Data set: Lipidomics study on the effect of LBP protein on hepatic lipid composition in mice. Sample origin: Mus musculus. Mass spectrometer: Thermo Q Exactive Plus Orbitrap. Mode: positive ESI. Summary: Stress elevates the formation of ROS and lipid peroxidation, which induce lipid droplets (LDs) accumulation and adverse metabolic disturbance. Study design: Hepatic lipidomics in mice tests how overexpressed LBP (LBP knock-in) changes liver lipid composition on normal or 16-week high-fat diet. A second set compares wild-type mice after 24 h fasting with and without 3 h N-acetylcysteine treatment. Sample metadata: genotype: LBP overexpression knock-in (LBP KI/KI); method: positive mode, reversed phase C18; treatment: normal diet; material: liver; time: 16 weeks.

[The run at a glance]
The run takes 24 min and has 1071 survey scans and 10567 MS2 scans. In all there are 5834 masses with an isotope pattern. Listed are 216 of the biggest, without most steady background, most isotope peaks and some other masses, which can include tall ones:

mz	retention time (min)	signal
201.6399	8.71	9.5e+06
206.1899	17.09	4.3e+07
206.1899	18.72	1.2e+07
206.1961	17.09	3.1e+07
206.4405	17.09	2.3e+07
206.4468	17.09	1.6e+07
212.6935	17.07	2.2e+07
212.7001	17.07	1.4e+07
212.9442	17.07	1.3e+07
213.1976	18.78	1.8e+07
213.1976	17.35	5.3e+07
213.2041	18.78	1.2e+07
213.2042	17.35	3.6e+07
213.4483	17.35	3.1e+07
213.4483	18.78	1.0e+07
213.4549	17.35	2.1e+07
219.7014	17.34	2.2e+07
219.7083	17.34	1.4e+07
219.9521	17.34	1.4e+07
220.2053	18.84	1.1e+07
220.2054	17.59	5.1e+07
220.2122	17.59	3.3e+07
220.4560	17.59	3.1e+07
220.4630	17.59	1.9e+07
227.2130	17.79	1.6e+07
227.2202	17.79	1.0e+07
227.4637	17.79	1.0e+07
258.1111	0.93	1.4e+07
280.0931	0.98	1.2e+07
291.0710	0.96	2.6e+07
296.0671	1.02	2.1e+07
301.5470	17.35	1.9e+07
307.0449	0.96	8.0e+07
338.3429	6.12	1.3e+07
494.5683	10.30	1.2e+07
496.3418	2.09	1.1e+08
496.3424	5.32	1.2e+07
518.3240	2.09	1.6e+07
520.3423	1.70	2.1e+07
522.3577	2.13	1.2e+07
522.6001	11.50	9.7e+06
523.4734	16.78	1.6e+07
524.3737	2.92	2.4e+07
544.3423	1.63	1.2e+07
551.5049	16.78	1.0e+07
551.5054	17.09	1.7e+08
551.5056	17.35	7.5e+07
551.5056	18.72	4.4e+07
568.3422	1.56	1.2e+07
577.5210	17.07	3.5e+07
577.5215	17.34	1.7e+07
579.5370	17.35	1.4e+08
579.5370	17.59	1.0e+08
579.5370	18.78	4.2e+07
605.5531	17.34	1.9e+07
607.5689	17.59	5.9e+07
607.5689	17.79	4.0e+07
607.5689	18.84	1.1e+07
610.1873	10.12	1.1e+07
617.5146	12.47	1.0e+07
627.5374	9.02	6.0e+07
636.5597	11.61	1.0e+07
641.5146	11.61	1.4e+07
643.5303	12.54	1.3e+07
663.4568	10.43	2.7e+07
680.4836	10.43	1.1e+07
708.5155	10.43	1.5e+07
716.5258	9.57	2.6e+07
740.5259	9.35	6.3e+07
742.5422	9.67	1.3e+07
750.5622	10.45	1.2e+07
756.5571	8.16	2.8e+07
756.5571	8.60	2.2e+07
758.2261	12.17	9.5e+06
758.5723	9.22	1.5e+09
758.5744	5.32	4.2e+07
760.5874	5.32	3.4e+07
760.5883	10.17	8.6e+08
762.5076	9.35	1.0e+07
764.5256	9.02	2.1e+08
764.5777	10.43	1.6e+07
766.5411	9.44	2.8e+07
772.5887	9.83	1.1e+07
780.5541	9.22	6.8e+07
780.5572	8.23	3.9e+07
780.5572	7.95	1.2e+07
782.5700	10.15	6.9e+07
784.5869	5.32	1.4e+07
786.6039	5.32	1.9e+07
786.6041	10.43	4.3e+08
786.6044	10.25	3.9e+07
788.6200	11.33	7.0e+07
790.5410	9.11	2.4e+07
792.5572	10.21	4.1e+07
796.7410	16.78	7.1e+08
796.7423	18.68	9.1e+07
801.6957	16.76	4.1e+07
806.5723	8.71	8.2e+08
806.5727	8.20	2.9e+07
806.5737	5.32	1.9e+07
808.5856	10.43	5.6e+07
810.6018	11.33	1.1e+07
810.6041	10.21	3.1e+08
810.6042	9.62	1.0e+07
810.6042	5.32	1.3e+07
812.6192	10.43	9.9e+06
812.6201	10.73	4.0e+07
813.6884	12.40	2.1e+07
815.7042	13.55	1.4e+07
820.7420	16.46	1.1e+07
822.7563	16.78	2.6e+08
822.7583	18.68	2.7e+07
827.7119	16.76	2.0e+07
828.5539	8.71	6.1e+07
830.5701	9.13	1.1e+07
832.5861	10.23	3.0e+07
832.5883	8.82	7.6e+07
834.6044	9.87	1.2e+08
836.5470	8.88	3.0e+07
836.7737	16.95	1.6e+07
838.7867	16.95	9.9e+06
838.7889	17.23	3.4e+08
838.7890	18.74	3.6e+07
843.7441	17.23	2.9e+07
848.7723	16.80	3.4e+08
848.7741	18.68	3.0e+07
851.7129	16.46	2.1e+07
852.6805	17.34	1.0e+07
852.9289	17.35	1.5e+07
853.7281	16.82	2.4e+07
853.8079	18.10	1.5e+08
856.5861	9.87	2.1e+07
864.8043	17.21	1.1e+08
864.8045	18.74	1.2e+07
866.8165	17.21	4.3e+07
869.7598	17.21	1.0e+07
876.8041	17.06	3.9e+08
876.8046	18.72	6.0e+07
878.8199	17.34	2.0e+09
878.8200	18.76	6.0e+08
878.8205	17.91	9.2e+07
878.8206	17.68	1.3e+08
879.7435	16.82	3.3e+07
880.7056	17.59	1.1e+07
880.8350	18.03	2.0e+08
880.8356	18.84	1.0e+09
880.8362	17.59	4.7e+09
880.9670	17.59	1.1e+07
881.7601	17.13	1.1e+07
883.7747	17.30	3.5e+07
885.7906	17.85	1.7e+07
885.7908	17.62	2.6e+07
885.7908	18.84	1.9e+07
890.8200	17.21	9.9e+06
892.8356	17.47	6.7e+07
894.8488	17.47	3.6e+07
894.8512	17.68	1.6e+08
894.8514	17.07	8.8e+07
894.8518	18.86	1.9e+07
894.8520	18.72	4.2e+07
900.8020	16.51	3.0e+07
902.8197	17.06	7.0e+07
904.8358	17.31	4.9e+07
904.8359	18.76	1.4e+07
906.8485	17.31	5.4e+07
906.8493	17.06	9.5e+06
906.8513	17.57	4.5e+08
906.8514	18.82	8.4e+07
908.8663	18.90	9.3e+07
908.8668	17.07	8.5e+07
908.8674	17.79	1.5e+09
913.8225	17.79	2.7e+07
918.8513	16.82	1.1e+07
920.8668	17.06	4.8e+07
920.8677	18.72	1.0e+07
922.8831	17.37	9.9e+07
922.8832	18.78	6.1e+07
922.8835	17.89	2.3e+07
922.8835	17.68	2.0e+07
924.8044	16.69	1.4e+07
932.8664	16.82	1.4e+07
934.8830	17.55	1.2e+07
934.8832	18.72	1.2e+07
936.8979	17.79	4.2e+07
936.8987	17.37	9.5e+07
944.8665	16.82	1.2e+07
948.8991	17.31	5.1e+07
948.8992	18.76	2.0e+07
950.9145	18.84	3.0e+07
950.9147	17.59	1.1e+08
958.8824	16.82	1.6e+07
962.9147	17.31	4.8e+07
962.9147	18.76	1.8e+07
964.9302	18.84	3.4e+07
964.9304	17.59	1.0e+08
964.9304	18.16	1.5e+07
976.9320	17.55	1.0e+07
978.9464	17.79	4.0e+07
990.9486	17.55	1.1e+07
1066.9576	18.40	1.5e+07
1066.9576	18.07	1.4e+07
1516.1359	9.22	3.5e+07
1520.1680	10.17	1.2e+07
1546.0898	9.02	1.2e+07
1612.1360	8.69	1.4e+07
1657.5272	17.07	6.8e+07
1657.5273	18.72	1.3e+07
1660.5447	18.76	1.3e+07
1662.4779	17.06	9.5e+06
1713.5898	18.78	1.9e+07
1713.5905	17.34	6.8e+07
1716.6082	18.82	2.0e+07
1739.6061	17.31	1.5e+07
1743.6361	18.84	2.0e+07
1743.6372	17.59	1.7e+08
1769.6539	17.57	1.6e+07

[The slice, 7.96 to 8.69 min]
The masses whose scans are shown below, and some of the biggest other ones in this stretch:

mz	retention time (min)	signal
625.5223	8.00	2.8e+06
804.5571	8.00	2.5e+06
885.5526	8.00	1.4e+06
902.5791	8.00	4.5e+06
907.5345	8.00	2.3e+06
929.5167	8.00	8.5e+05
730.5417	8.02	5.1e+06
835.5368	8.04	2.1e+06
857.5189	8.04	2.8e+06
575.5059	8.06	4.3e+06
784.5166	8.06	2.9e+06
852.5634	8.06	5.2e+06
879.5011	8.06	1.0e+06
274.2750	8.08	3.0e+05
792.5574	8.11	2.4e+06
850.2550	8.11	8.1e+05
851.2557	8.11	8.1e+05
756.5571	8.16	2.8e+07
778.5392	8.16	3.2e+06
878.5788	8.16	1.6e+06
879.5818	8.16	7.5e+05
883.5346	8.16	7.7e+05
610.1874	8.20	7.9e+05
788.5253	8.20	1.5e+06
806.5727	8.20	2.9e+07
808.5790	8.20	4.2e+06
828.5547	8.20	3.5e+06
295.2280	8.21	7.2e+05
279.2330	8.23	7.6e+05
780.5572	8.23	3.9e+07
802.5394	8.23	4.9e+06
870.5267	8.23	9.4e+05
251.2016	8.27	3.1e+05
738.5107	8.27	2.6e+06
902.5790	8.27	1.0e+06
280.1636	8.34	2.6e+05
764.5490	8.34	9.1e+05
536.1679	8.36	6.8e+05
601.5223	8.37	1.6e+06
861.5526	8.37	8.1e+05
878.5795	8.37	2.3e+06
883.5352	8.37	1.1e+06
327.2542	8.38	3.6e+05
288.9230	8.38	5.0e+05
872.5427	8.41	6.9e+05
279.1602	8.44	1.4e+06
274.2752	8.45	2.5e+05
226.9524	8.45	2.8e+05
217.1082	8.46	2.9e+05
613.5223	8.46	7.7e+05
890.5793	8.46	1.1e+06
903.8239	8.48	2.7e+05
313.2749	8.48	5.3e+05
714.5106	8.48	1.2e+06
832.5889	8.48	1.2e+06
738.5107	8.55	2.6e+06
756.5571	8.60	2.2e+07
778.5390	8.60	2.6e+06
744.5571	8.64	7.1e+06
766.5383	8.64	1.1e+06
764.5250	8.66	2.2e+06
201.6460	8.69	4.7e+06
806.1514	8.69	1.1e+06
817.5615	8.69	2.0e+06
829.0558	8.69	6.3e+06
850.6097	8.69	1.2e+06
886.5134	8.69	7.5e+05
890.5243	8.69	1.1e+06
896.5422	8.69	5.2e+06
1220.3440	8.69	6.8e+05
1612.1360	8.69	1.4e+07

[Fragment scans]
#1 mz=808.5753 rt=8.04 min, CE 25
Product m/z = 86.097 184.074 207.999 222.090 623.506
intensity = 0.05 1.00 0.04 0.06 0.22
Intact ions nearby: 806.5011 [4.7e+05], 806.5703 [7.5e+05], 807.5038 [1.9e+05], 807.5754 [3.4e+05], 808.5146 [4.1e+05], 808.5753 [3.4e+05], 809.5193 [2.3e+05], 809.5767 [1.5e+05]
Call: Likely formula C42H82NO11P ([M+H]+, ion C42H83NO11P+). Confidence 0.84. Likely class: Glycerophospholipids. The spectrum may be mixed.
Fragment ions: m/z 86.097 C5H12N+; m/z 184.074 C5H15NO4P+; m/z 623.506 C34H72O7P+

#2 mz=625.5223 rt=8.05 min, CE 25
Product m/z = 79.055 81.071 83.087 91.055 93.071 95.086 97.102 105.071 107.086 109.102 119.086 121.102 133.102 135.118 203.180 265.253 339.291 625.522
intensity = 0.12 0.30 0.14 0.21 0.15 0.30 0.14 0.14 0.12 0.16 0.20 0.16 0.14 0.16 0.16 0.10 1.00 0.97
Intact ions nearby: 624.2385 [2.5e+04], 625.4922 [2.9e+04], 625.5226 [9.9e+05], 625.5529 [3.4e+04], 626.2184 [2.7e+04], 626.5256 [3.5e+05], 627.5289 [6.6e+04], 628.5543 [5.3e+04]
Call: The ion is C41H69O4+. Confidence 0.98.
Fragment ions: m/z 79.055 C6H7+; m/z 81.071 C6H9+; m/z 83.087 C6H11+; m/z 91.055 C7H7+; m/z 93.071 C7H9+; m/z 95.086 C7H11+; m/z 97.102 C7H13+; m/z 105.071 C8H9+; m/z 107.086 C8H11+; m/z 109.102 C8H13+; m/z 119.086 C9H11+; m/z 121.102 C9H13+; m/z 133.102 C10H13+; m/z 135.118 C10H15+; m/z 203.180 C15H23+; m/z 625.522 C41H69O4+ (precursor)

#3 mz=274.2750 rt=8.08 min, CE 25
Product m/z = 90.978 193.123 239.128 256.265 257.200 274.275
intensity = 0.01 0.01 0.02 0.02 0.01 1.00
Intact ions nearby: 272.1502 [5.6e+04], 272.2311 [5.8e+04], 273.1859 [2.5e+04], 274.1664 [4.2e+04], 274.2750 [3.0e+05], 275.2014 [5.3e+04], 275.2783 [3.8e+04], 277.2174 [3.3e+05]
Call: The ion is C16H36NO2+.

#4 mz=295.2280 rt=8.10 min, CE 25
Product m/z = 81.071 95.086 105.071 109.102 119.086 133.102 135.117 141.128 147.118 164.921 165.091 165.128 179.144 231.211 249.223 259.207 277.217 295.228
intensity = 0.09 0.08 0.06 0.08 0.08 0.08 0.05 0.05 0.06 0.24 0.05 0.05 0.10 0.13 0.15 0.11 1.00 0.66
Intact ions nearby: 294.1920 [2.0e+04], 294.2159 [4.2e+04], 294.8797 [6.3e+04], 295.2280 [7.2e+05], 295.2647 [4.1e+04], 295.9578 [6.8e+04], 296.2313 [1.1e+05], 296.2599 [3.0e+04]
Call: The ion is C18H31O3+.

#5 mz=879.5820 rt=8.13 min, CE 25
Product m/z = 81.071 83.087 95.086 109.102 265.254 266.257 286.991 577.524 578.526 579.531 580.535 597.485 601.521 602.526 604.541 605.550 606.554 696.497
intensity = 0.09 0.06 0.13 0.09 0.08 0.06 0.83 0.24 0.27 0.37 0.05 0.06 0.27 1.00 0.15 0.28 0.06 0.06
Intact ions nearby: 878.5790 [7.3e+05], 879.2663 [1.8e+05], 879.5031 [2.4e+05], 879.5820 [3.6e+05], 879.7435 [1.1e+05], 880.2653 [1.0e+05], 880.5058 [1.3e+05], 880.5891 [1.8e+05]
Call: Tentatively the lipid PI 36:3 (C45H81O13P, [M+NH4]+). The selected precursor is its M+1 isotope peak. Confidence 0.70. The spectrum may be mixed.

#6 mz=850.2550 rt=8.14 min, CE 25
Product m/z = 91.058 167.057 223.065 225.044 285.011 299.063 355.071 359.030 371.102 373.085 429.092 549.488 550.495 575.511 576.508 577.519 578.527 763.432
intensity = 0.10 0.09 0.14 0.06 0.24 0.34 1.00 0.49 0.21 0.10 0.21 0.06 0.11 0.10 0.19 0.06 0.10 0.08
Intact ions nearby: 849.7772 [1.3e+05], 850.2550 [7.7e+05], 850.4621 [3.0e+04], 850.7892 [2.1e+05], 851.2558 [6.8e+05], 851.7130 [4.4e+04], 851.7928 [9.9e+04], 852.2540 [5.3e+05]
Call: Reads as siloxane background ion. Confidence 0.95.

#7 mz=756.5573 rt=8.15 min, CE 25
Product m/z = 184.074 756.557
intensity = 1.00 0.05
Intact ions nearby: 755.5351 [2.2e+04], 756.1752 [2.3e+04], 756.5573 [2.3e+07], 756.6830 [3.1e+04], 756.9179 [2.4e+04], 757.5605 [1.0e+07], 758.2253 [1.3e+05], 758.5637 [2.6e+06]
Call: Likely formula C42H78NO8P ([M+H]+, ion C42H79NO8P+). Confidence 0.93. Likely class: Glycerophospholipids.
Fragment ions: m/z 184.074 C5H15NO4P+; m/z 756.557 C42H79NO8P+ (precursor)

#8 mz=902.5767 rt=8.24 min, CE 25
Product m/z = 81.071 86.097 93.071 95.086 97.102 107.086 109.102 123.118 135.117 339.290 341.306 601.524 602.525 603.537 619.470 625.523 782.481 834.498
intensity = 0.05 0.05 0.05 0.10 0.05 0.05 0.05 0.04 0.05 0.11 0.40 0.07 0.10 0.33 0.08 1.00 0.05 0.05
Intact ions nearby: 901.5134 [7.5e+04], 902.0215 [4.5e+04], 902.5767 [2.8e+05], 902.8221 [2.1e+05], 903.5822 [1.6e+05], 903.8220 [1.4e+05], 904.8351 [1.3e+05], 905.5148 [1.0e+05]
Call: Likely formula C47H81O13P ([M+NH4]+, ion C47H85NO13P+). This scan alone may not settle the call. Confidence 0.75.
Fragment ions: m/z 81.071 C6H9+; m/z 93.071 C7H9+; m/z 95.086 C7H11+; m/z 97.102 C7H13+; m/z 107.086 C8H11+; m/z 109.102 C8H13+; m/z 123.118 C9H15+; m/z 135.117 C10H15+; m/z 601.524 C39H69O4+

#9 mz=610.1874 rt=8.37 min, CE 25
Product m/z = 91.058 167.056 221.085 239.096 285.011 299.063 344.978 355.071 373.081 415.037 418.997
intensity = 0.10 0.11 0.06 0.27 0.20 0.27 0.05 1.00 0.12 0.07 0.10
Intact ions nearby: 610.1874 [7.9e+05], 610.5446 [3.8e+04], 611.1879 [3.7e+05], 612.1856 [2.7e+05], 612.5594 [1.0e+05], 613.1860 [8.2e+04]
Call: Reads as siloxane background ion. Confidence 0.95.

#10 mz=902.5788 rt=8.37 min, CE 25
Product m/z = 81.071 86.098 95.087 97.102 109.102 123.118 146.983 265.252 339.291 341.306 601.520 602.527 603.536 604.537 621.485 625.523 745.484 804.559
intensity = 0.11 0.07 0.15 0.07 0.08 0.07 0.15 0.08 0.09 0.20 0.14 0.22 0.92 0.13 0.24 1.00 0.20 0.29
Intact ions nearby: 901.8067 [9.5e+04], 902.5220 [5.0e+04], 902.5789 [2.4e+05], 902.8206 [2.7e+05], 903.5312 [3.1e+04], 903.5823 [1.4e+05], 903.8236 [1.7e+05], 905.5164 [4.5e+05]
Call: Ion formula probably C47H85NO13P+. The spectrum may be mixed.

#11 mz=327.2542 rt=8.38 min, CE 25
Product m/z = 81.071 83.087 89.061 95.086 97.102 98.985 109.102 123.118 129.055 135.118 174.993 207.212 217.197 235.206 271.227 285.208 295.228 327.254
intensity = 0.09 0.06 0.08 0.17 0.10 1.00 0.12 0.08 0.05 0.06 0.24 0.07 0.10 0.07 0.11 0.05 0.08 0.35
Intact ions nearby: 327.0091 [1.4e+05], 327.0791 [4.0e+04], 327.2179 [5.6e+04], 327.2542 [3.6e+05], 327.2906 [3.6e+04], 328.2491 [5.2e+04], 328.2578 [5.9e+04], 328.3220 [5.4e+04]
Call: The ion is C19H35O4+. This scan alone may not settle the call. Much of the strong signal is not assigned to this ion.

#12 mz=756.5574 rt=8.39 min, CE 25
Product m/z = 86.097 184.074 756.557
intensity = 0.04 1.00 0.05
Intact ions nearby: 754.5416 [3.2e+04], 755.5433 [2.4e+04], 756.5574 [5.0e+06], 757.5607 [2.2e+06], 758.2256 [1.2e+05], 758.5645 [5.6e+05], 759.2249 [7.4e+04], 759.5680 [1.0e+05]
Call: Likely formula C42H78NO8P ([M+H]+, ion C42H79NO8P+). Confidence 0.93. Likely class: Glycerophospholipids.
Fragment ions: m/z 86.097 C5H12N+; m/z 184.074 C5H15NO4P+; m/z 756.557 C42H79NO8P+ (precursor)

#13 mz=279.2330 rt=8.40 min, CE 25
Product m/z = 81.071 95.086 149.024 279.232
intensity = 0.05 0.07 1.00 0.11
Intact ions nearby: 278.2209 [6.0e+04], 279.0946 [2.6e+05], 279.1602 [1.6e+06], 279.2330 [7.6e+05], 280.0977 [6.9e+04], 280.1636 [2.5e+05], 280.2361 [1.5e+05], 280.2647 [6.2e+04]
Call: The ion is C18H31O2+. This scan alone may not settle the call. Much of the strong signal is not assigned to this ion. The spectrum may be mixed.

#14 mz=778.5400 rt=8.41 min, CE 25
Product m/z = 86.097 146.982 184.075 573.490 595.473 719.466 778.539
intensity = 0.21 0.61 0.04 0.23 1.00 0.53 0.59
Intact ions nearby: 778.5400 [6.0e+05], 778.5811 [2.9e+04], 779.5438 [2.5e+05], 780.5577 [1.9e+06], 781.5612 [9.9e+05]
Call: This mass peaks at the same time as that of scan 7, and the two masses fit one molecule, C42H78NO8P, as [M+H]+ there and [M+Na]+ here. That would make the ion C42H78NNaO8P+.
Fragment ions: m/z 86.097 C5H12N+; m/z 146.982 C2H5NaO4P+; m/z 719.466 C39H69NaO8P+ (C3H9N lost); m/z 778.539 C42H78NNaO8P+ (precursor)

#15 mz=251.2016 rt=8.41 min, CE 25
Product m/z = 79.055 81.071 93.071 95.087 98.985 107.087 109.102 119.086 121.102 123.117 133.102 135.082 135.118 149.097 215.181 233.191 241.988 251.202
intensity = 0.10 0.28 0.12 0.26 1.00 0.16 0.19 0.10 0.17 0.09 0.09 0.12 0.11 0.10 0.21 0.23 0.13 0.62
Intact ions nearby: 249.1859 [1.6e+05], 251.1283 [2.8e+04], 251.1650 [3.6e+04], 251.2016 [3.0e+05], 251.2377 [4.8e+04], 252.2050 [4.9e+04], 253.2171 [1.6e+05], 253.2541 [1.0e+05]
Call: The ion is C16H27O2+. Confidence 1.00.
Fragment ions: m/z 79.055 C6H7+; m/z 81.071 C6H9+; m/z 93.071 C7H9+; m/z 95.087 C7H11+; m/z 107.087 C8H11+; m/z 109.102 C8H13+; m/z 119.086 C9H11+; m/z 121.102 C9H13+; m/z 123.117 C9H15+; m/z 133.102 C10H13+; m/z 135.082 C9H11O+; m/z 135.118 C10H15+; m/z 149.097 C10H13O+; m/z 215.181 C16H23+ (2 H2O lost); m/z 251.202 C16H27O2+ (precursor)

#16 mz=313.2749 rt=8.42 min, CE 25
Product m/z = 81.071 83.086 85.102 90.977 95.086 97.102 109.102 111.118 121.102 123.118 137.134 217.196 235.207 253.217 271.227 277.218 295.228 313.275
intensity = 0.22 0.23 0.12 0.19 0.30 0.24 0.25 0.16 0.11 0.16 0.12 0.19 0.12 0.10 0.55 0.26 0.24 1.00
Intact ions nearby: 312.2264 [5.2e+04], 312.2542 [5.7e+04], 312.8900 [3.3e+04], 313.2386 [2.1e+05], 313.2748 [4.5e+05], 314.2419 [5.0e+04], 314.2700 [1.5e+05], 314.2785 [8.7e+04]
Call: The ion is C19H37O3+. Confidence 0.99.
Fragment ions: m/z 81.071 C6H9+; m/z 83.086 C6H11+; m/z 85.102 C6H13+; m/z 95.086 C7H11+; m/z 97.102 C7H13+; m/z 109.102 C8H13+; m/z 111.118 C8H15+; m/z 121.102 C9H13+; m/z 123.118 C9H15+; m/z 137.134 C10H17+; m/z 235.207 C16H27O+; m/z 313.275 C19H37O3+ (precursor)

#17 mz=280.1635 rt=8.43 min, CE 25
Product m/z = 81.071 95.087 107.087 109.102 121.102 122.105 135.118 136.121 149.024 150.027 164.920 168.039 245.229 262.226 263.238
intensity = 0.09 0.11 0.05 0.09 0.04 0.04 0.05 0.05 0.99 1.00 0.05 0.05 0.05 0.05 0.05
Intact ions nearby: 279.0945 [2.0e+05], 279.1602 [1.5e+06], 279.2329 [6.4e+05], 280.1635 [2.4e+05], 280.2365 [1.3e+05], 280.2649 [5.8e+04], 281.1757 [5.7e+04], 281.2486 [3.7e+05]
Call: The ion is C16H23O4+. The selected precursor is its M+1 isotope peak. Confidence 0.98.

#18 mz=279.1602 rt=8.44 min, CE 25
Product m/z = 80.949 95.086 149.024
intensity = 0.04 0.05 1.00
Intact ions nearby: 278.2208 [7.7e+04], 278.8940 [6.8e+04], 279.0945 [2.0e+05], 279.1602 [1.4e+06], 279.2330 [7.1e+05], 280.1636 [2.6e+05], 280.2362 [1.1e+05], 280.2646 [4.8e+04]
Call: Likely formula C16H22O4 ([M+H]+, ion C16H23O4+). Confidence 0.98. Likely class: Benzene and substituted derivatives.
Fragment ions: m/z 95.086 C7H11+; m/z 149.024 C8H5O3+

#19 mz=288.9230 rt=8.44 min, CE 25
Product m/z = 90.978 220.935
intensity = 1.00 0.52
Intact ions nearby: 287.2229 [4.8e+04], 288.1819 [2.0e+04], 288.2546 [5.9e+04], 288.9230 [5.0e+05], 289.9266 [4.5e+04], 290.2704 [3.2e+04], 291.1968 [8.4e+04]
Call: Reads as inorganic or metal-containing ion. This scan alone may not settle the call. Confidence 0.78.

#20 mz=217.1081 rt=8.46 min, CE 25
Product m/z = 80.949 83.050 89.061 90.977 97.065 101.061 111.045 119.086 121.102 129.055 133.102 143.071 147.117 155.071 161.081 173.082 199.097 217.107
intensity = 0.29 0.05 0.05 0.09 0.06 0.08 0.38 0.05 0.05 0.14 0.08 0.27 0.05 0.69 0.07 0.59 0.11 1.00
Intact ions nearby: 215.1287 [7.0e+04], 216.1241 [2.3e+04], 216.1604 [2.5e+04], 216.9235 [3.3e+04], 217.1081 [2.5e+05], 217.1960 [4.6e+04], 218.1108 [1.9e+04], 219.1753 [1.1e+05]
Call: Neutral losses: H2O to 199.097. Fragments with one fitting formula: 143.071 C7H11O3+, 111.045 C6H7O2+, 101.061 C5H9O2+, 97.065 C6H9O+, 89.061 C4H9O2+, 83.050 C5H7O+.

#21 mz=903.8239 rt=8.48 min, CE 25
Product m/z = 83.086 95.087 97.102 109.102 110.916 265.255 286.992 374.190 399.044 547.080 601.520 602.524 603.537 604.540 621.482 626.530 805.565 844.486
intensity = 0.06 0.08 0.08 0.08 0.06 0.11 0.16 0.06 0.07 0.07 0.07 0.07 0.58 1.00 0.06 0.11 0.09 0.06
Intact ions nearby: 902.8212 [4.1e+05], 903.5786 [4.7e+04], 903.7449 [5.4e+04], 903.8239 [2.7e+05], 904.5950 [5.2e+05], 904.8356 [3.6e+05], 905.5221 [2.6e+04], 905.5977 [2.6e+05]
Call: The ion is C57H108NO6+. The selected precursor is its M+1 isotope peak.

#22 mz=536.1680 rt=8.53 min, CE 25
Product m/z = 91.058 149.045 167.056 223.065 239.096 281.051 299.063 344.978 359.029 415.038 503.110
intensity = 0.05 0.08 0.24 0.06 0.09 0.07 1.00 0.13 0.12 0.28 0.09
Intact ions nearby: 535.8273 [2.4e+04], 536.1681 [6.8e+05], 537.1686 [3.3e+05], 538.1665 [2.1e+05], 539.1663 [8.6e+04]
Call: Reads as siloxane background ion. Confidence 0.95.

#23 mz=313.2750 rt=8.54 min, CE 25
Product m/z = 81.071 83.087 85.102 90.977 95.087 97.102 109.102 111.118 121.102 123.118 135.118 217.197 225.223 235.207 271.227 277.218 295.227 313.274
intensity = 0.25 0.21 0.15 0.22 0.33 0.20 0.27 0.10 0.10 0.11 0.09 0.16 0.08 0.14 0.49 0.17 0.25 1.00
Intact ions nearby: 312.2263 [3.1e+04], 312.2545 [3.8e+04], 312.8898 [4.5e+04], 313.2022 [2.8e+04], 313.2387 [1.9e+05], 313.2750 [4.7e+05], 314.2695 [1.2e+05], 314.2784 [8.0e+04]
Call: Fragments with one fitting formula: 123.118 C9H15+, 111.118 C8H15+, 109.102 C8H13+, 97.102 C7H13+, 95.087 C7H11+, 85.102 C6H13+, 83.087 C6H11+, 81.071 C6H9+.

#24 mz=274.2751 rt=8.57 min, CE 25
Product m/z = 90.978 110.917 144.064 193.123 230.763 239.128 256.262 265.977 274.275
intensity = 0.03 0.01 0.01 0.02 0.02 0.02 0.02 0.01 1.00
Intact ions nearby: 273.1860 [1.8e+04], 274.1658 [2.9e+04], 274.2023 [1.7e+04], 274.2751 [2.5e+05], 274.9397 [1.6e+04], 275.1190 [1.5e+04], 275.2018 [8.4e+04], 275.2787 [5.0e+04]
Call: The ion is C16H36NO2+. This scan alone may not settle the call.

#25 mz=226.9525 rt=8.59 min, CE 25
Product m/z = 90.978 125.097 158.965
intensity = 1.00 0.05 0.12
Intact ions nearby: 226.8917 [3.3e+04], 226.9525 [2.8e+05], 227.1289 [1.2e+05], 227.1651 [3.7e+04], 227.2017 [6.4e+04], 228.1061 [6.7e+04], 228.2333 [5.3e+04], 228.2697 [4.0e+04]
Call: Reads as salt cluster ion. Confidence 0.97. The spectrum may be mixed.

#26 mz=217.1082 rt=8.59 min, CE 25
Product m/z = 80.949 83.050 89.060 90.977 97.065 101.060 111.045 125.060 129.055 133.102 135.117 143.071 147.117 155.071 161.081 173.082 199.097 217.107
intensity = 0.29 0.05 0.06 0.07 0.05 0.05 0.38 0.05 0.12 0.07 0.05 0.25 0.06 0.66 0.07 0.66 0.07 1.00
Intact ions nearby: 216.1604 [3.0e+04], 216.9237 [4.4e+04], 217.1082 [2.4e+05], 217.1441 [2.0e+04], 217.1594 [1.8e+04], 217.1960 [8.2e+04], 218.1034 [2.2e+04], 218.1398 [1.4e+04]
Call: Fragments with one fitting formula: 143.071 C7H11O3+, 125.060 C7H9O2+, 111.045 C6H7O2+, 101.060 C5H9O2+, 97.065 C6H9O+, 89.060 C4H9O2+, 83.050 C5H7O+.

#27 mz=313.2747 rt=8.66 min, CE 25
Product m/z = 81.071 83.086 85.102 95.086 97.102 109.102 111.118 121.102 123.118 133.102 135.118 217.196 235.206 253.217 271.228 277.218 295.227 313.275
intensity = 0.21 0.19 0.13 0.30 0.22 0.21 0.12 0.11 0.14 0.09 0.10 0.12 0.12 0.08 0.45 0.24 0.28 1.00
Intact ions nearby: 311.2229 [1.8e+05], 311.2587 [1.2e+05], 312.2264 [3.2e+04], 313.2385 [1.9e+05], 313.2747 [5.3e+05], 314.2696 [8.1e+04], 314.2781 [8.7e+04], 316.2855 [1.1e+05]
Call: The ion is C19H37O3+. Confidence 0.99.
Fragment ions: m/z 81.071 C6H9+; m/z 83.086 C6H11+; m/z 85.102 C6H13+; m/z 95.086 C7H11+; m/z 97.102 C7H13+; m/z 109.102 C8H13+; m/z 111.118 C8H15+; m/z 121.102 C9H13+; m/z 123.118 C9H15+; m/z 133.102 C10H13+; m/z 135.118 C10H15+; m/z 217.196 C16H25+; m/z 253.217 C16H29O2+ (C3H8O lost); m/z 313.275 C19H37O3+ (precursor)

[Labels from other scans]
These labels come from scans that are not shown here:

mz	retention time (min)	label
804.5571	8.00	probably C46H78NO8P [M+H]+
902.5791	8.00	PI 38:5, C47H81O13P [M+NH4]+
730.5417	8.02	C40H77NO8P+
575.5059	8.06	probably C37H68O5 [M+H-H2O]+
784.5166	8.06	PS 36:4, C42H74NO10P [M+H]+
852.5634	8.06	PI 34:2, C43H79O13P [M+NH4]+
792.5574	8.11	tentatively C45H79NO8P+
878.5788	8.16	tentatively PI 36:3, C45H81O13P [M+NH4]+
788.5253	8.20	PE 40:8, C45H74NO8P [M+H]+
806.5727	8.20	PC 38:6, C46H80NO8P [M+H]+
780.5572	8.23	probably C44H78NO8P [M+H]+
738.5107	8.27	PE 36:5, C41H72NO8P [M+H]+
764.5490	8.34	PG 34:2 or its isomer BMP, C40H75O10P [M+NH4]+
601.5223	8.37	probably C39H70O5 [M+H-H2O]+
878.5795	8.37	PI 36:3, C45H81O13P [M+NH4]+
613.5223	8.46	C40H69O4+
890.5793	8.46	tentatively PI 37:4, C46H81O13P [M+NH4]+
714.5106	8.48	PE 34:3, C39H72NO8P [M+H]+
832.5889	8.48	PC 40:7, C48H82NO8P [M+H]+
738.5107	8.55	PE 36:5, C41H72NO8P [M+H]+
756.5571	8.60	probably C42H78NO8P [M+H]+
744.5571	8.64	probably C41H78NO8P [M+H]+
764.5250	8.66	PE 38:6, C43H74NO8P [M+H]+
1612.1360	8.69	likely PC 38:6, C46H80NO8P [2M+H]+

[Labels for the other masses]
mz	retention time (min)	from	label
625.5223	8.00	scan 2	C41H69O4+
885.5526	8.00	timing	probably [M+H]+ of the molecule that gives 902.5791 (PI 38:5)
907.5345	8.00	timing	probably [M+Na]+ of the molecule that gives 902.5791 (PI 38:5)
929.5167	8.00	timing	probably [M+2Na-H]+ of the molecule that gives 902.5791 (PI 38:5)
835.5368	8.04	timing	probably [M+H]+ of the molecule that gives 852.5634 (PI 34:2)
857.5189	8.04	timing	probably [M+Na]+ of the molecule that gives 852.5634 (PI 34:2)
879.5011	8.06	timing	probably [M+2Na-H]+ of the molecule that gives 852.5634 (PI 34:2)
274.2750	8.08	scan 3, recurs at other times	probably C16H36NO2+ (perhaps background, or a peak's tail)
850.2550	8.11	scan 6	probably a siloxane background ion
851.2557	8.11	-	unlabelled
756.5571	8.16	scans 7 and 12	probably C42H78NO8P [M+H]+
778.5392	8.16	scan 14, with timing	probably [M+Na]+ of the molecule that gives 756.5571 (C42H78NO8P)
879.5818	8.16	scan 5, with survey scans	probably an isotope peak of 878.5788
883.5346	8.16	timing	probably [M+Na]+ of the molecule that gives 878.5788 (tentatively PI 36:3)
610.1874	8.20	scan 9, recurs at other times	probably a siloxane background ion (perhaps background, or a peak's tail)
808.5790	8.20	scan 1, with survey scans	probably an isotope peak of 806.5727, and not the ion that its scan alone suggests
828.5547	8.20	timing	probably [M+Na]+ of the molecule that gives 806.5727 (PC 38:6)
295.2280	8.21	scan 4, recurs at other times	probably C18H31O3+ (perhaps background, or a peak's tail)
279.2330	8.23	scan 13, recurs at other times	probably C18H31O2+ (the spectrum may be mixed) (perhaps background, or a peak's tail)
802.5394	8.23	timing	probably [M+Na]+ of the molecule that gives 780.5572 (C44H78NO8P)
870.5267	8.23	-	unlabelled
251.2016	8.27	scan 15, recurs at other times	C16H27O2+ (perhaps background, or a peak's tail)
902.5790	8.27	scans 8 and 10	probably C47H81O13P [M+NH4]+
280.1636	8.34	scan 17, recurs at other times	perhaps an isotope peak of C16H23O4+ (perhaps background, or a peak's tail)
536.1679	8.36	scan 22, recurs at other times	probably a siloxane background ion (perhaps background, or a peak's tail)
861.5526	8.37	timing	probably [M+H]+ of the molecule that gives 878.5795 (PI 36:3)
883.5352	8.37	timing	probably [M+Na]+ of the molecule that gives 878.5795 (PI 36:3)
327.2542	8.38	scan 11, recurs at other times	probably C19H35O4+ (the spectrum may be mixed) (perhaps background, or a peak's tail)
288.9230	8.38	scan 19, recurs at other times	probably an inorganic or metal-containing ion (perhaps background, or a peak's tail)
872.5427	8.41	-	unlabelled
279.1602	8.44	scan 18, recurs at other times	probably C16H22O4 [M+H]+ (perhaps background, or a peak's tail)
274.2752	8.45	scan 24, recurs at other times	probably C16H36NO2+ (perhaps background, or a peak's tail)
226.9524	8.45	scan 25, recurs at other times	probably a salt cluster ion (perhaps background, or a peak's tail)
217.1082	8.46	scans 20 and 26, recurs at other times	unlabelled (perhaps background, or a peak's tail)
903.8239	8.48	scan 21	perhaps an isotope peak of C57H108NO6+
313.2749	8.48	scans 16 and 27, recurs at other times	C19H37O3+ (perhaps background, or a peak's tail)
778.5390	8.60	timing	probably [M+Na]+ of the molecule that gives 756.5571 (C42H78NO8P)
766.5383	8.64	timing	probably [M+Na]+ of the molecule that gives 744.5571 (C41H78NO8P)
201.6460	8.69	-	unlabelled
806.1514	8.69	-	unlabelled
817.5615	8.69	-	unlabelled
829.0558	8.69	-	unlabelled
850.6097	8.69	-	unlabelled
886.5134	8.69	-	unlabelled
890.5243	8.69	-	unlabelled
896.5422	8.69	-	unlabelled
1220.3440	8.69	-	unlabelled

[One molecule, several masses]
- At 8.00 min, 4 masses probably come from one molecule, PI 38:5 (C47H81O13P): 902.5791 [M+NH4]+, 885.5526 [M+H]+, 907.5345 [M+Na]+ and 929.5167 [M+2Na-H]+.
- At 8.06 min, 4 masses probably come from one molecule, PI 34:2 (C43H79O13P): 852.5634 [M+NH4]+, 835.5368 [M+H]+, 857.5189 [M+Na]+ and 879.5011 [M+2Na-H]+.
- At 8.16 min, 2 masses probably come from one molecule, tentatively PI 36:3 (C45H81O13P): 878.5788 [M+NH4]+ and 883.5346 [M+Na]+.
- At 8.16 min, 2 masses probably come from one molecule, C42H78NO8P: 756.5571 [M+H]+ and 778.5392 [M+Na]+.
- At 8.20 min, 2 masses probably come from one molecule, PC 38:6 (C46H80NO8P): 806.5727 [M+H]+ and 828.5547 [M+Na]+.
- At 8.23 min, 2 masses probably come from one molecule, C44H78NO8P: 780.5572 [M+H]+ and 802.5394 [M+Na]+.
- At 8.37 min, 3 masses probably come from one molecule, PI 36:3 (C45H81O13P): 878.5795 [M+NH4]+, 861.5526 [M+H]+ and 883.5352 [M+Na]+.
- At 8.60 min, 2 masses probably come from one molecule, C42H78NO8P: 756.5571 [M+H]+ and 778.5390 [M+Na]+.
- At 8.64 min, 2 masses probably come from one molecule, C41H78NO8P: 744.5571 [M+H]+ and 766.5383 [M+Na]+.